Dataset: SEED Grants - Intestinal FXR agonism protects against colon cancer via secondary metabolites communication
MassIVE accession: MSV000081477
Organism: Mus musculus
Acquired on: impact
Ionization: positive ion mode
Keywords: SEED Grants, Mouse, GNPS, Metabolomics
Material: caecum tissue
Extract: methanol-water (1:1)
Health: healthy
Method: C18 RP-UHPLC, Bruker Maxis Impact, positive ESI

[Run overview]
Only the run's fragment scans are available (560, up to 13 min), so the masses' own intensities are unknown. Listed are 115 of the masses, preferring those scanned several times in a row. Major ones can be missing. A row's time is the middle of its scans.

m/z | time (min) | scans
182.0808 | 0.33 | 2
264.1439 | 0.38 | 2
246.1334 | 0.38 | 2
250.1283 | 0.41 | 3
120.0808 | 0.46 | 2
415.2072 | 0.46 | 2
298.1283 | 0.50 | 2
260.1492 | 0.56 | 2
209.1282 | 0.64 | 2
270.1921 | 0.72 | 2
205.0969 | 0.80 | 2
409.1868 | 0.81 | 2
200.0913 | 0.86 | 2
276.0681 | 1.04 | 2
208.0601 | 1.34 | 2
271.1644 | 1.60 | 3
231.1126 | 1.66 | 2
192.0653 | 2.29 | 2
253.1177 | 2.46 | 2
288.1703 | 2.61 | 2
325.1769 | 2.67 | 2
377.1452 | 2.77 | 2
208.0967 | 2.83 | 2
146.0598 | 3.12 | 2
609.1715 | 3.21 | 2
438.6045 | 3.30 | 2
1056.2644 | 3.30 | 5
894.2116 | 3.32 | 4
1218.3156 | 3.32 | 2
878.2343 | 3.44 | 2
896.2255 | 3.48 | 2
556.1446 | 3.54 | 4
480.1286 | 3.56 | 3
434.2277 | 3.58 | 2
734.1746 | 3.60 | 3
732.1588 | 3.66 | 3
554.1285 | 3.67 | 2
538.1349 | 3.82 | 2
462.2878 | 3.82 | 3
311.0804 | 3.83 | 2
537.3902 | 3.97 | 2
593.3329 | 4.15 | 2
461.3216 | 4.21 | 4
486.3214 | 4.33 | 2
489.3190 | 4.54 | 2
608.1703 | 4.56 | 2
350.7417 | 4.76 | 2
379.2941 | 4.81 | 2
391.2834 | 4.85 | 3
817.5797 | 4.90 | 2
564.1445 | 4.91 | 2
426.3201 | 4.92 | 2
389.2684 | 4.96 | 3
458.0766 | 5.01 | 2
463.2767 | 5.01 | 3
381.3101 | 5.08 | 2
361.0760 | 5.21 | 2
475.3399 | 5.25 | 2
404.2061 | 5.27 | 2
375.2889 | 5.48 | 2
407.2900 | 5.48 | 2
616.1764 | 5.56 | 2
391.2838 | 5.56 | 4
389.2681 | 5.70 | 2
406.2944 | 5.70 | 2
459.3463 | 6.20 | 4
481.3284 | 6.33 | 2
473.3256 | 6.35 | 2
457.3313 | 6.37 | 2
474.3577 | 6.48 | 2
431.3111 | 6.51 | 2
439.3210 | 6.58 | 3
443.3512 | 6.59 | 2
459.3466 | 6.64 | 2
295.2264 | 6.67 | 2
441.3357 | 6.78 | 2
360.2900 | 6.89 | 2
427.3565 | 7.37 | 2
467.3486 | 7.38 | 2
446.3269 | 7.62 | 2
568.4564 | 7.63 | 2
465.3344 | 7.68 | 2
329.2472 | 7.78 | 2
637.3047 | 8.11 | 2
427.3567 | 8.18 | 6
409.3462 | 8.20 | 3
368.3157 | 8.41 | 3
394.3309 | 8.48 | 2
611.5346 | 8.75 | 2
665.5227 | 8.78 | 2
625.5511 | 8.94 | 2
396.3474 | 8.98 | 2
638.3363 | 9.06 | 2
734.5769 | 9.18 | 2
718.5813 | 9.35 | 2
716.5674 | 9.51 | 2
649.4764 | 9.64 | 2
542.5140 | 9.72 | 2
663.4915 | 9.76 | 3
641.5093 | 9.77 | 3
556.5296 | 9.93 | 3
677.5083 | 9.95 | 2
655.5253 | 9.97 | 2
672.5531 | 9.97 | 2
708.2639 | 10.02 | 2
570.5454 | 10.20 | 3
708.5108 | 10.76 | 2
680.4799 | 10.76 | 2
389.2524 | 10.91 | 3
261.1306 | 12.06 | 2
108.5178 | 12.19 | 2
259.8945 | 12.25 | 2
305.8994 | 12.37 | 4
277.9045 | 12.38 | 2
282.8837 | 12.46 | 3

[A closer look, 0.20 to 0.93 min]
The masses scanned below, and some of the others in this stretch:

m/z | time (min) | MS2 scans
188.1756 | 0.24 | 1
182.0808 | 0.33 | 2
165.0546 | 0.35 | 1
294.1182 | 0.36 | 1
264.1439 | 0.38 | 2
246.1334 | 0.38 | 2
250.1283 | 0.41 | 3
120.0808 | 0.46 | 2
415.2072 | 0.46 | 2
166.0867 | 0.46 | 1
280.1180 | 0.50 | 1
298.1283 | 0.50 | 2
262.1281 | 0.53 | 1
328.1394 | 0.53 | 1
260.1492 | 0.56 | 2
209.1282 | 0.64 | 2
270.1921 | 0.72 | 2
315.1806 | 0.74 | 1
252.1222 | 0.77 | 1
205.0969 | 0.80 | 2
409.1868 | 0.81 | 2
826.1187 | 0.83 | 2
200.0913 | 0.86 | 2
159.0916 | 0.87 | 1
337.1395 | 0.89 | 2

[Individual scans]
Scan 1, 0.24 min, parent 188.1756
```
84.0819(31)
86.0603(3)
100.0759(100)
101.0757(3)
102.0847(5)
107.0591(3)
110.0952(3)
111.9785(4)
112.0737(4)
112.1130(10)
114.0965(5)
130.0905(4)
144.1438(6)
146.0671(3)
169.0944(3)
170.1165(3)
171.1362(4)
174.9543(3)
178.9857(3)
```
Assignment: Ion C9H22N3O+, likely [M+H]+ of C9H21N3O; structure open. Estimated probability 0.94.
Ranked candidates for C9H21N3O [M+H]+: N1-Acetylspermidine, CC(=O)NCCCNCCCCN: 14% | N8-Acetylspermidine, CC(=O)NCCCCNCCCN: 6% | something else: 80%
Peaks: 100.0759 C5H10NO+

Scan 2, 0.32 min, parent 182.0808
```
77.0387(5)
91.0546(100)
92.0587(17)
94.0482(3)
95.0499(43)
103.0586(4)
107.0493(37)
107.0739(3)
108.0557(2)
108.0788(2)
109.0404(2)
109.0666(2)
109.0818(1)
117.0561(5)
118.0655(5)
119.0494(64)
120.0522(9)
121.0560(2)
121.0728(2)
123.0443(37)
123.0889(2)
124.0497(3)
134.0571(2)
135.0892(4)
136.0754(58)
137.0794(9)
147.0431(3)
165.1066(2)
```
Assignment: Level 2: Tyrosine | C9H11NO3 | [M+H]+ | NC(Cc1ccc(O)cc1)C(=O)O.
Peaks: 136.0754 C8H10NO+ tyrosine immonium | 123.0443 C7H7O2+ | 119.0494 C8H7O+ | 107.0493 C7H7O+ hydroxybenzyl | 95.0499 C6H7O+ | 91.0546 C7H7+ benzyl/tropylium | 77.0387 C6H5+ phenyl

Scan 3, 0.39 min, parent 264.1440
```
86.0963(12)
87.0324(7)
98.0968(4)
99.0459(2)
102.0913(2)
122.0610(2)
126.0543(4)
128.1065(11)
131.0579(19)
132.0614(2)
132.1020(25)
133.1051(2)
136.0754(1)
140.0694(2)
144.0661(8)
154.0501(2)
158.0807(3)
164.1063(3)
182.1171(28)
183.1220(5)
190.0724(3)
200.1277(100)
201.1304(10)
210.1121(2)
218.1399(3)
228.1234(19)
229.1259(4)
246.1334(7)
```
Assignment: Ion C11H22NO6+, likely [M+H]+ of C11H21NO6; structure open. Estimated probability 0.99.
Ranked candidates for C11H21NO6 [M+H]+: CC(C)CC(NCC(=O)C(O)C(O)CO)C(=O)O: 19% | CC(C)CC(NCC1(O)OCC(O)C1O)C(=O)O (in silico): 16% | something else: 65%
Peaks: 246.1334 C11H20NO5+ | 228.1234 C11H18NO4+ | 200.1277 C10H18NO3+ | 182.1171 C10H16NO2+ | 144.0661 C6H10NO3+ | 132.1020 C6H14NO2+ | 128.1065 C7H14NO+ | 98.0968 C6H12N+ | 86.0963 C5H12N+

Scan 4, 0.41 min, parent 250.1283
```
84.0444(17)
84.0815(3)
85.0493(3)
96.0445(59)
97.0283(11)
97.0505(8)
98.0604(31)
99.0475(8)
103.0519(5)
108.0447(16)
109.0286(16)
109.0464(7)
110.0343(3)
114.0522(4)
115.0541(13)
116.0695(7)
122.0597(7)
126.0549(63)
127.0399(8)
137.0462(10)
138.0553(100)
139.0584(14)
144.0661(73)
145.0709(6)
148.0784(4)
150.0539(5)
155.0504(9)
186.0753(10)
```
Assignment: Composition C10H20NO6+; not identified further. Estimated probability 1.00. Likely class: Organooxygen compounds.
Peaks: 186.0753 C8H12NO4+ | 150.0539 C8H8NO2+ | 144.0661 C6H10NO3+ | 138.0553 C7H8NO2+ | 126.0549 C6H8NO2+ | 122.0597 C7H8NO+ | 116.0695 C5H10NO2+ | 115.0541 C9H7+ | 109.0286 C6H5O2+ | 108.0447 C6H6NO+ | 98.0604 C5H8NO+ | 97.0283 C5H5O2+ | 96.0445 C5H6NO+ | 84.0444 C4H6NO+

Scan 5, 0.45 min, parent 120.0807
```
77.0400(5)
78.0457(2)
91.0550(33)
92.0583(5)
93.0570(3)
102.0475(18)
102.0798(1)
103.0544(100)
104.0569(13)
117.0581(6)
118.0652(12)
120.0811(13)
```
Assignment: Composition C8H10N+; not identified further. Estimated probability 1.00.
Peaks: 120.0811 C8H10N+ (precursor) | 103.0544 C8H7+ | 91.0550 C7H7+

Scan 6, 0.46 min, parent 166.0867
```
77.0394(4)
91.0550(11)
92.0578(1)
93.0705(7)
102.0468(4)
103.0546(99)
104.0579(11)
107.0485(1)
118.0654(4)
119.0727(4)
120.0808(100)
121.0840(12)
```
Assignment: [M+H]+ of C9H11NO2; best candidate, uncertain: Phenylalanine, NC(Cc1ccccc1)C(=O)O. Estimated probability 0.67.
Ranked candidates for C9H11NO2 [M+H]+: Phenylalanine, NC(Cc1ccccc1)C(=O)O: 67% | something else: 33%
Peaks: 120.0808 C8H10N+ | 103.0546 C8H7+ | 93.0705 C7H9+ | 91.0550 C7H7+

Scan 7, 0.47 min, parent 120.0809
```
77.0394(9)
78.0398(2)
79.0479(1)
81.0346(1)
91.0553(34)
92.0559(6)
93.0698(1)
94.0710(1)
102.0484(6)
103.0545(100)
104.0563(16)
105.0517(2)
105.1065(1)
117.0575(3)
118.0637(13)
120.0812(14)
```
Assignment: Composition C8H10N+; not identified further. A better scan would help confirm this. Estimated probability 0.98.
Peaks: 120.0812 C8H10N+ (precursor) | 103.0545 C8H7+ | 77.0394 C6H5+

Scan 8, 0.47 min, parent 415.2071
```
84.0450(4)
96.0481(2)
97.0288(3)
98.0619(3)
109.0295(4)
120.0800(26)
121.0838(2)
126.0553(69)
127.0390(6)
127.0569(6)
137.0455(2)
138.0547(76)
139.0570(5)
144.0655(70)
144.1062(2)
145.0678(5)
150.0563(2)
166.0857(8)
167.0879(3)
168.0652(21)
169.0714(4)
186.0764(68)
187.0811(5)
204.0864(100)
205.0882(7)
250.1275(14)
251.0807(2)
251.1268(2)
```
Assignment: Ranked ion formulas (unconfirmed): C19H31N2O8+, score 0.50. Small ions: 144.0655 C6H10NO3+, 138.0547 C7H8NO2+, 127.0390 C6H7O3+, 126.0553 C6H8NO2+, 120.0800 C8H10N+.

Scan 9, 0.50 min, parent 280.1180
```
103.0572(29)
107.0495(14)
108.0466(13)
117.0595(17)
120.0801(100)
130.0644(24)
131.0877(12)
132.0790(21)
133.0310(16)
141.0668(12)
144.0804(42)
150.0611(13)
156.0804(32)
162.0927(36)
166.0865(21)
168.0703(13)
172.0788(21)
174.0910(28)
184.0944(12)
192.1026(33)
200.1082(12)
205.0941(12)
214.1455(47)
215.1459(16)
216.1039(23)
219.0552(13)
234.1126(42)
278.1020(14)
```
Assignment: Ion formula probably C14H18NO5+. Estimated probability 0.89.
Ranked candidates for C14H17NO5 [M+H]+: 5-[[(1S)-1-carboxy-2-phenylethyl]amino]-5-oxopentanoic acid, O=C(O)CCCC(=O)NC(Cc1ccccc1)C(=O)O: 15% | CC(=O)OC(C)C(=O)NC(Cc1ccccc1)C(=O)O (in silico): 3% | something else: 82%
Peaks: 234.1126 C13H16NO3+ | 192.1026 C11H14NO2+ | 174.0910 C11H12NO+ | 166.0865 C9H12NO2+ | 156.0804 C11H10N+ | 144.0804 C10H10N+ | 130.0644 C9H8N+ | 120.0801 C8H10N+ | 107.0495 C7H7O+

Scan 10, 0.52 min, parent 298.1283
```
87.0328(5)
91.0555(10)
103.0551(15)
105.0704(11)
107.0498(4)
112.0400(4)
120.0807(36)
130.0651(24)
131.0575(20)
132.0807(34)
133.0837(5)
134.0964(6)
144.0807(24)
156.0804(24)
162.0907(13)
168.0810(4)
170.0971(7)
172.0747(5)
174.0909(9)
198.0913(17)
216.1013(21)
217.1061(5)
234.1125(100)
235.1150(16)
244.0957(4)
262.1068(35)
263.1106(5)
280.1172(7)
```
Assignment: Ion C14H20NO6+, likely [M+H]+ of C14H19NO6; structure open. Estimated probability 0.99. Likely class: Carboxylic acids and derivatives.
Ranked candidates for C14H19NO6 [M+H]+: O=C(O)C(Cc1ccccc1)NCC1(O)OCC(O)C1O: 28% | O=CC(NC(Cc1ccccc1)C(=O)O)C(O)C(O)CO (in silico): 5% | O=C(O)C(Cc1ccccc1)N=CC(O)C(O)C(O)CO (in silico): 3% | something else: 64%
Peaks: 280.1172 C14H18NO5+ | 262.1068 C14H16NO4+ | 244.0957 C14H14NO3+ | 234.1125 C13H16NO3+ | 216.1013 C13H14NO2+ | 198.0913 C13H12NO+ | 174.0909 C11H12NO+ | 172.0747 C11H10NO+ | 170.0971 C12H12N+ | 168.0810 C12H10N+ | 162.0907 C10H12NO+ | 156.0804 C11H10N+ | 144.0807 C10H10N+ | 134.0964 C9H12N+ | 132.0807 C9H10N+ | 130.0651 C9H8N+ | 120.0807 C8H10N+ | 112.0400 C5H6NO2+ | 105.0704 C8H9+ | 103.0551 C8H7+

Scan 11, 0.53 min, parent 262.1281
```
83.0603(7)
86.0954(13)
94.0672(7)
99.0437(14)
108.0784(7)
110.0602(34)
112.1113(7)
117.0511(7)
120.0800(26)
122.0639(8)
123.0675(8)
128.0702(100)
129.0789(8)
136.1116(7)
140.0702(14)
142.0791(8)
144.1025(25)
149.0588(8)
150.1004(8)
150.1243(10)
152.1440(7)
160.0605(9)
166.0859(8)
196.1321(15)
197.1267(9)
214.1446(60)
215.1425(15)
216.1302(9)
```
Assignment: Ion formula probably C11H20NO6+. Estimated probability 0.58.
Peaks: 166.0859 C9H12NO2+ | 160.0605 C6H10NO4+ | 149.0588 C9H9O2+ | 144.1025 C7H14NO2+ | 140.0702 C7H10NO2+ | 136.1116 C9H14N+ | 128.0702 C6H10NO2+ | 120.0800 C8H10N+ | 112.1113 C7H14N+ | 110.0602 C6H8NO+ | 99.0437 C5H7O2+ | 86.0954 C5H12N+

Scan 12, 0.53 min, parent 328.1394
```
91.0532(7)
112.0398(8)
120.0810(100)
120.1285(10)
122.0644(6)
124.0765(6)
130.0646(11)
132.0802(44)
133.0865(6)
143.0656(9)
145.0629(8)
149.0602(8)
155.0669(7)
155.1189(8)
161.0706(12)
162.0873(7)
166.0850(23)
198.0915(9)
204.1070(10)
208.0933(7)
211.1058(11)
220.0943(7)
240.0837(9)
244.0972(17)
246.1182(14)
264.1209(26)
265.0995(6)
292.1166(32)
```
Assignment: Ion formula probably C15H22NO7+. Another ion of the same compound would help confirm this. Estimated probability 0.74.
Peaks: 292.1166 C15H18NO5+ | 244.0972 C14H14NO3+ | 198.0915 C13H12NO+ | 149.0602 C9H9O2+ | 132.0802 C9H10N+ | 130.0646 C9H8N+ | 124.0765 C7H10NO+ | 120.0810 C8H10N+ | 112.0398 C5H6NO2+ | 91.0532 C7H7+

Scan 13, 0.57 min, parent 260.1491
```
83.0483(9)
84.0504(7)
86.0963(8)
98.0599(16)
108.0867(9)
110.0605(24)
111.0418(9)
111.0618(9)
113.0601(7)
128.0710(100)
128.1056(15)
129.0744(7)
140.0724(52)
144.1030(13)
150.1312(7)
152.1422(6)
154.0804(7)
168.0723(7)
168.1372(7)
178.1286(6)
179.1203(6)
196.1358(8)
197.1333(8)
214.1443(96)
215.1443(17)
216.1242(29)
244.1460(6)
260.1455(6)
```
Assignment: Composition C12H22NO5+; not identified further. A better scan would help confirm this. Estimated probability 0.98.
Peaks: 214.1443 C11H20NO3+ | 168.1372 C10H18NO+ | 128.0710 C6H10NO2+ | 113.0601 C6H9O2+ | 110.0605 C6H8NO+ | 98.0599 C5H8NO+ | 86.0963 C5H12N+ | 83.0483 C5H7O+

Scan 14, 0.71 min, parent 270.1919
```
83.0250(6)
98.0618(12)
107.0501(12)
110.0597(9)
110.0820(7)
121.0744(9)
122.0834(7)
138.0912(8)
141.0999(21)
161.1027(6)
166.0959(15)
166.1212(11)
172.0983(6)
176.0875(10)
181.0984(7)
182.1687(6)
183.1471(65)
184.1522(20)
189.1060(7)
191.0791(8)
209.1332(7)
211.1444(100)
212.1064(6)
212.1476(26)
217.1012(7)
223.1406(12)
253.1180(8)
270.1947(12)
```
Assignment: Tentatively cyclo(L-Leu-Arg), CC(C)CC1NC(=O)C(CCCNC(=N)N)NC1=O or a related isomer (C12H23N5O2, [M+H]+). Estimated probability 0.50.
Ranked candidates for C12H23N5O2 [M+H]+: cyclo(L-Leu-Arg), CC(C)CC1NC(=O)C(CCCNC(=N)N)NC1=O: 40% | CCC(C)C1NC(=O)C(CCCNC(=N)N)NC1=O (in silico): 5% | something else: 55%
Peaks: 270.1947 C12H24N5O2+ (precursor) | 211.1444 C11H19N2O2+ | 166.1212 C8H14N4+• | 161.1027 C5H13N4O2+ | 138.0912 C8H12NO+ | 110.0597 C6H8NO+

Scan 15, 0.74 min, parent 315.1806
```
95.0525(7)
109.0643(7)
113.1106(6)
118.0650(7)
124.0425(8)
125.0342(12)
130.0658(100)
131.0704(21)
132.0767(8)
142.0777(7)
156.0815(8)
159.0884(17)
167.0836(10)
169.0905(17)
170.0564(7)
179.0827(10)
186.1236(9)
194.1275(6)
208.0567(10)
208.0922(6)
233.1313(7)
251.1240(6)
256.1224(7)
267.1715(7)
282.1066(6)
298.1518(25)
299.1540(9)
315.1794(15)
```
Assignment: Ion formula probably C17H23N4O2+. Estimated probability 0.52.
Peaks: 315.1794 C17H23N4O2+ (precursor) | 186.1236 C8H16N3O2+ | 159.0884 C5H11N4O2+ | 156.0815 C11H10N+ | 130.0658 C9H8N+ | 125.0342 C5H5N2O2+ | 118.0650 C8H8N+ | 109.0643 C7H9O+

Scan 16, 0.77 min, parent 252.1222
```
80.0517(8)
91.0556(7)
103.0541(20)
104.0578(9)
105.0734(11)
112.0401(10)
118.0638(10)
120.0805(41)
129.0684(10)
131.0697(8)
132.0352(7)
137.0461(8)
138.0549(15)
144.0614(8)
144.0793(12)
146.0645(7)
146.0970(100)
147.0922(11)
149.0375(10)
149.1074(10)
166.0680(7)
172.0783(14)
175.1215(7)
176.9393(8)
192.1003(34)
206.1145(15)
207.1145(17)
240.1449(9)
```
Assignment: Ion C13H18NO4+, likely [M+H]+ of C13H17NO4; structure open. Estimated probability 0.87. Likely class: Carboxylic acids and derivatives.
Ranked candidates for C13H17NO4 [M+H]+: 2-[[(2R)-1-phenylpropan-2-yl]amino]butanedioic acid, CC(Cc1ccccc1)NC(CC(=O)O)C(=O)O: 15% | 1-methyl hydrogen 3-phenyl-2(s),2'(s)-iminodipropionate, COC(=O)C(Cc1ccccc1)NC(C)C(=O)O: 5% | something else: 80%
Peaks: 146.0970 C10H12N+ | 138.0549 C7H8NO2+ | 131.0697 C6H11O3+ | 120.0805 C8H10N+ | 112.0401 C5H6NO2+ | 103.0541 C8H7+

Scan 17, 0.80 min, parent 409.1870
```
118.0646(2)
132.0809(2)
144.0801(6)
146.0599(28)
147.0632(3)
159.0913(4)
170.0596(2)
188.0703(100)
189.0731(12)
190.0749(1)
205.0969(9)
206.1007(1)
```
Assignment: Composition C22H25N4O4+; not identified further. Estimated probability 0.99. Likely class: Indoles and derivatives.
Peaks: 205.0969 C11H13N2O2+ | 188.0703 C11H10NO2+ | 159.0913 C10H11N2+ | 146.0599 C9H8NO+ | 144.0801 C10H10N+

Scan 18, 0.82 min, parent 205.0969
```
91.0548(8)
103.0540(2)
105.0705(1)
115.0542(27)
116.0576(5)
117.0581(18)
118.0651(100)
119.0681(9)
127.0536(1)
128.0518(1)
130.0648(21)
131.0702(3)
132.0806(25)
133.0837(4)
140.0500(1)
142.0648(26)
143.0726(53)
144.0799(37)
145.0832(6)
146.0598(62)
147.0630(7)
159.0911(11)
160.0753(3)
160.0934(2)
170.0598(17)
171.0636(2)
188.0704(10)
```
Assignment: [M+H]+, C11H12N2O2, NC(Cc1c[nH]c2ccccc12)C(=O)O, Tryptophan [level 2].
Peaks: 188.0704 C11H10NO2+ | 170.0598 C11H8NO+ | 159.0911 C10H11N2+ tryptophan immonium | 146.0598 C9H8NO+ | 144.0799 C10H10N+ | 143.0726 C10H9N+• | 142.0648 C10H8N+ | 132.0806 C9H10N+ | 130.0648 C9H8N+ indolylmethyl (quinolinium) | 127.0536 C10H7+ | 118.0651 C8H8N+ | 117.0581 C8H7N+• | 115.0542 C9H7+ | 91.0548 C7H7+

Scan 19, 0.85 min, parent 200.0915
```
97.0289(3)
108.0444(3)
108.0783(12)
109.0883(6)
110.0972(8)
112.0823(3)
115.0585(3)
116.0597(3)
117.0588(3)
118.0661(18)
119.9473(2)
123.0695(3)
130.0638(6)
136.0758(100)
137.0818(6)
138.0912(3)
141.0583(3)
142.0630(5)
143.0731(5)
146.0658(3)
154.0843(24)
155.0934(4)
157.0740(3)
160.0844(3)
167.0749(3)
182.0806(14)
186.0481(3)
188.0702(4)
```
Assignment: Composition C9H14NO4+; not identified further. Another ion of the same compound would help confirm this. Estimated probability 0.98.
Peaks: 182.0806 C9H12NO3+ | 136.0758 C8H10NO+ | 110.0972 C7H12N+

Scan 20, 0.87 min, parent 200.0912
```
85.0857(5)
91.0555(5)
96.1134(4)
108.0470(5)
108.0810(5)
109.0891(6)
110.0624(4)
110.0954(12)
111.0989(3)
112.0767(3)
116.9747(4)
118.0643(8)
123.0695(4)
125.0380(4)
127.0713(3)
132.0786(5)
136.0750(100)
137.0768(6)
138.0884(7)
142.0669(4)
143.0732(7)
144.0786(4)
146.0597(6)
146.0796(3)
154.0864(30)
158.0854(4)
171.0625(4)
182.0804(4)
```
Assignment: Ion C9H14NO4+, likely [M+H]+ of C9H13NO4; structure open. Estimated probability 0.85.
Peaks: 182.0804 C9H12NO3+ | 154.0864 C8H12NO2+ | 146.0597 C9H8NO+ | 136.0750 C8H10NO+ | 118.0643 C8H8N+ | 110.0954 C7H12N+ | 108.0810 C7H10N+

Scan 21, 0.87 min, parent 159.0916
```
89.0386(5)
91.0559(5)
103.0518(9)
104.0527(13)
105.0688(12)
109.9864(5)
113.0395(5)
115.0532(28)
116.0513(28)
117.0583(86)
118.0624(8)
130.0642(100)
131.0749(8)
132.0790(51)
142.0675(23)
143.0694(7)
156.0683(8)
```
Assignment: Composition C10H11N2+; not identified further. A better scan would help confirm this.

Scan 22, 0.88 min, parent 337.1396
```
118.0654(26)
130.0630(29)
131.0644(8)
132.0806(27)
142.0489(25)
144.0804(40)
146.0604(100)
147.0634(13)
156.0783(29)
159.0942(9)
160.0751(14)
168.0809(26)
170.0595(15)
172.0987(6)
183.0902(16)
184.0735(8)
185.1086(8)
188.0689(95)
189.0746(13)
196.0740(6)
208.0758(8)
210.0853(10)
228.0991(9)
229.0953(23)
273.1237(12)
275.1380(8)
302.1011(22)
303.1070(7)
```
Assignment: Ion C16H21N2O6+, likely [M+H]+ of C16H20N2O6; structure open. Estimated probability 0.97.
Ranked candidates for C16H20N2O6 [M+H]+: NC(Cc1cn(C2OCC(O)C(O)C2O)c2ccccc12)C(=O)O: 11% | NC(Cc1cn(C2OC(CO)C(O)C2O)c2ccccc12)C(=O)O (in silico): 9% | O=C(O)C1Cc2c([nH]c3ccccc23)C(C(O)C(O)C(O)CO)N1: 8% | NC(Cc1c(C2OCC(O)C(O)C2O)[nH]c2ccccc12)C(=O)O: 7% | something else: 65%
Peaks: 302.1011 C16H16NO5+ | 275.1380 C15H19N2O3+ | 273.1237 C15H17N2O3+ | 229.0953 C10H15NO5+• | 208.0758 C14H10NO+ | 170.0595 C11H8NO+ | 168.0809 C12H10N+ | 160.0751 C10H10NO+ | 146.0604 C9H8NO+ | 144.0804 C10H10N+ | 142.0489 C6H8NO3+ | 132.0806 C9H10N+ | 118.0654 C8H8N+

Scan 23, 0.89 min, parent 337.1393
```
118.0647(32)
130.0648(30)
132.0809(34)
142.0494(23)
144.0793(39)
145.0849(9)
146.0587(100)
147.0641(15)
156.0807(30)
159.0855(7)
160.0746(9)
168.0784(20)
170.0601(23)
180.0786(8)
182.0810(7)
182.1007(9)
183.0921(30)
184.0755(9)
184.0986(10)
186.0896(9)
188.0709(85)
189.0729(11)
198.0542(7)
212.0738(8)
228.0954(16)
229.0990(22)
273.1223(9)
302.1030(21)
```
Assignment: Ion C16H21N2O6+, likely [M+H]+ of C16H20N2O6; structure open. Estimated probability 0.91.
Ranked candidates for C16H20N2O6 [M+H]+: NC(Cc1cn(C2OCC(O)C(O)C2O)c2ccccc12)C(=O)O: 8% | NC(Cc1c(C2OCC(O)C(O)C2O)[nH]c2ccccc12)C(=O)O: 8% | NC(Cc1cn(C2OC(CO)C(O)C2O)c2ccccc12)C(=O)O (in silico): 5% | O=C(O)C1Cc2c([nH]c3ccccc23)C(C(O)C(O)C(O)CO)N1: 5% | something else: 74%
Peaks: 302.1030 C16H16NO5+ | 273.1223 C15H17N2O3+ | 188.0709 C11H10NO2+ | 184.0755 C12H10NO+ | 183.0921 C12H11N2+ | 182.0810 C9H12NO3+ | 170.0601 C11H8NO+ | 168.0784 C9H12O3+• | 160.0746 C10H10NO+ | 156.0807 C11H10N+ | 142.0494 C6H8NO3+ | 132.0809 C9H10N+ | 130.0648 C9H8N+ | 118.0647 C8H8N+

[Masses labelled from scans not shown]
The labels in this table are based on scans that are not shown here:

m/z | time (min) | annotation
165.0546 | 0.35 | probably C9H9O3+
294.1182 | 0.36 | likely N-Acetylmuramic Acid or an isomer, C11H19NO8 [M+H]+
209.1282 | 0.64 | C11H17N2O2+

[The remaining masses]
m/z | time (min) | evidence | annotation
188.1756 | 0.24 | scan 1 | probably C9H21N3O [M+H]+
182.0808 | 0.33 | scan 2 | putatively Tyrosine, C9H11NO3 [M+H]+
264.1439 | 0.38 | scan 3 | probably C11H21NO6 [M+H]+
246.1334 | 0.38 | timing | probably [M+H-H2O]+ of the molecule that gives 264.1439 (C11H21NO6)
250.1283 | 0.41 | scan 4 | C10H20NO6+
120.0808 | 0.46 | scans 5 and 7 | C8H10N+
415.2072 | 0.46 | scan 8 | not assigned
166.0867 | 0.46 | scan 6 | tentatively Phenylalanine, C9H11NO2 [M+H]+
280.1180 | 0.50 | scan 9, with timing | probably [M+H-H2O]+ of the molecule that gives 298.1283 (C14H19NO6)
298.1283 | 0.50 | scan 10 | probably C14H19NO6 [M+H]+
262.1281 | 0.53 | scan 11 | tentatively C11H20NO6+
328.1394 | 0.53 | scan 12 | tentatively C15H22NO7+
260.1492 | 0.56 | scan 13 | probably C12H22NO5+
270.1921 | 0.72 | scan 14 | tentatively cyclo(L-Leu-Arg) or an isomer, C12H23N5O2 [M+H]+
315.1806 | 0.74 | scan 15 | tentatively C17H23N4O2+
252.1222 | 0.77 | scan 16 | probably C13H17NO4 [M+H]+
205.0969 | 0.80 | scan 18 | putatively Tryptophan, C11H12N2O2 [M+H]+
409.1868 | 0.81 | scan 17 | C22H25N4O4+
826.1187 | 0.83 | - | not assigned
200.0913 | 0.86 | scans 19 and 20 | probably C9H13NO4 [M+H]+
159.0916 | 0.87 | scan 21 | probably C10H11N2+
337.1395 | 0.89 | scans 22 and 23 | probably C16H20N2O6 [M+H]+

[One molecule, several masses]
- At 0.38 min, 2 masses probably come from one molecule, C11H21NO6: 264.1439 [M+H]+ and 246.1334 [M+H-H2O]+.
- At 0.50 min, 2 masses probably come from one molecule, C14H19NO6: 298.1283 [M+H]+ and 280.1180 [M+H-H2O]+.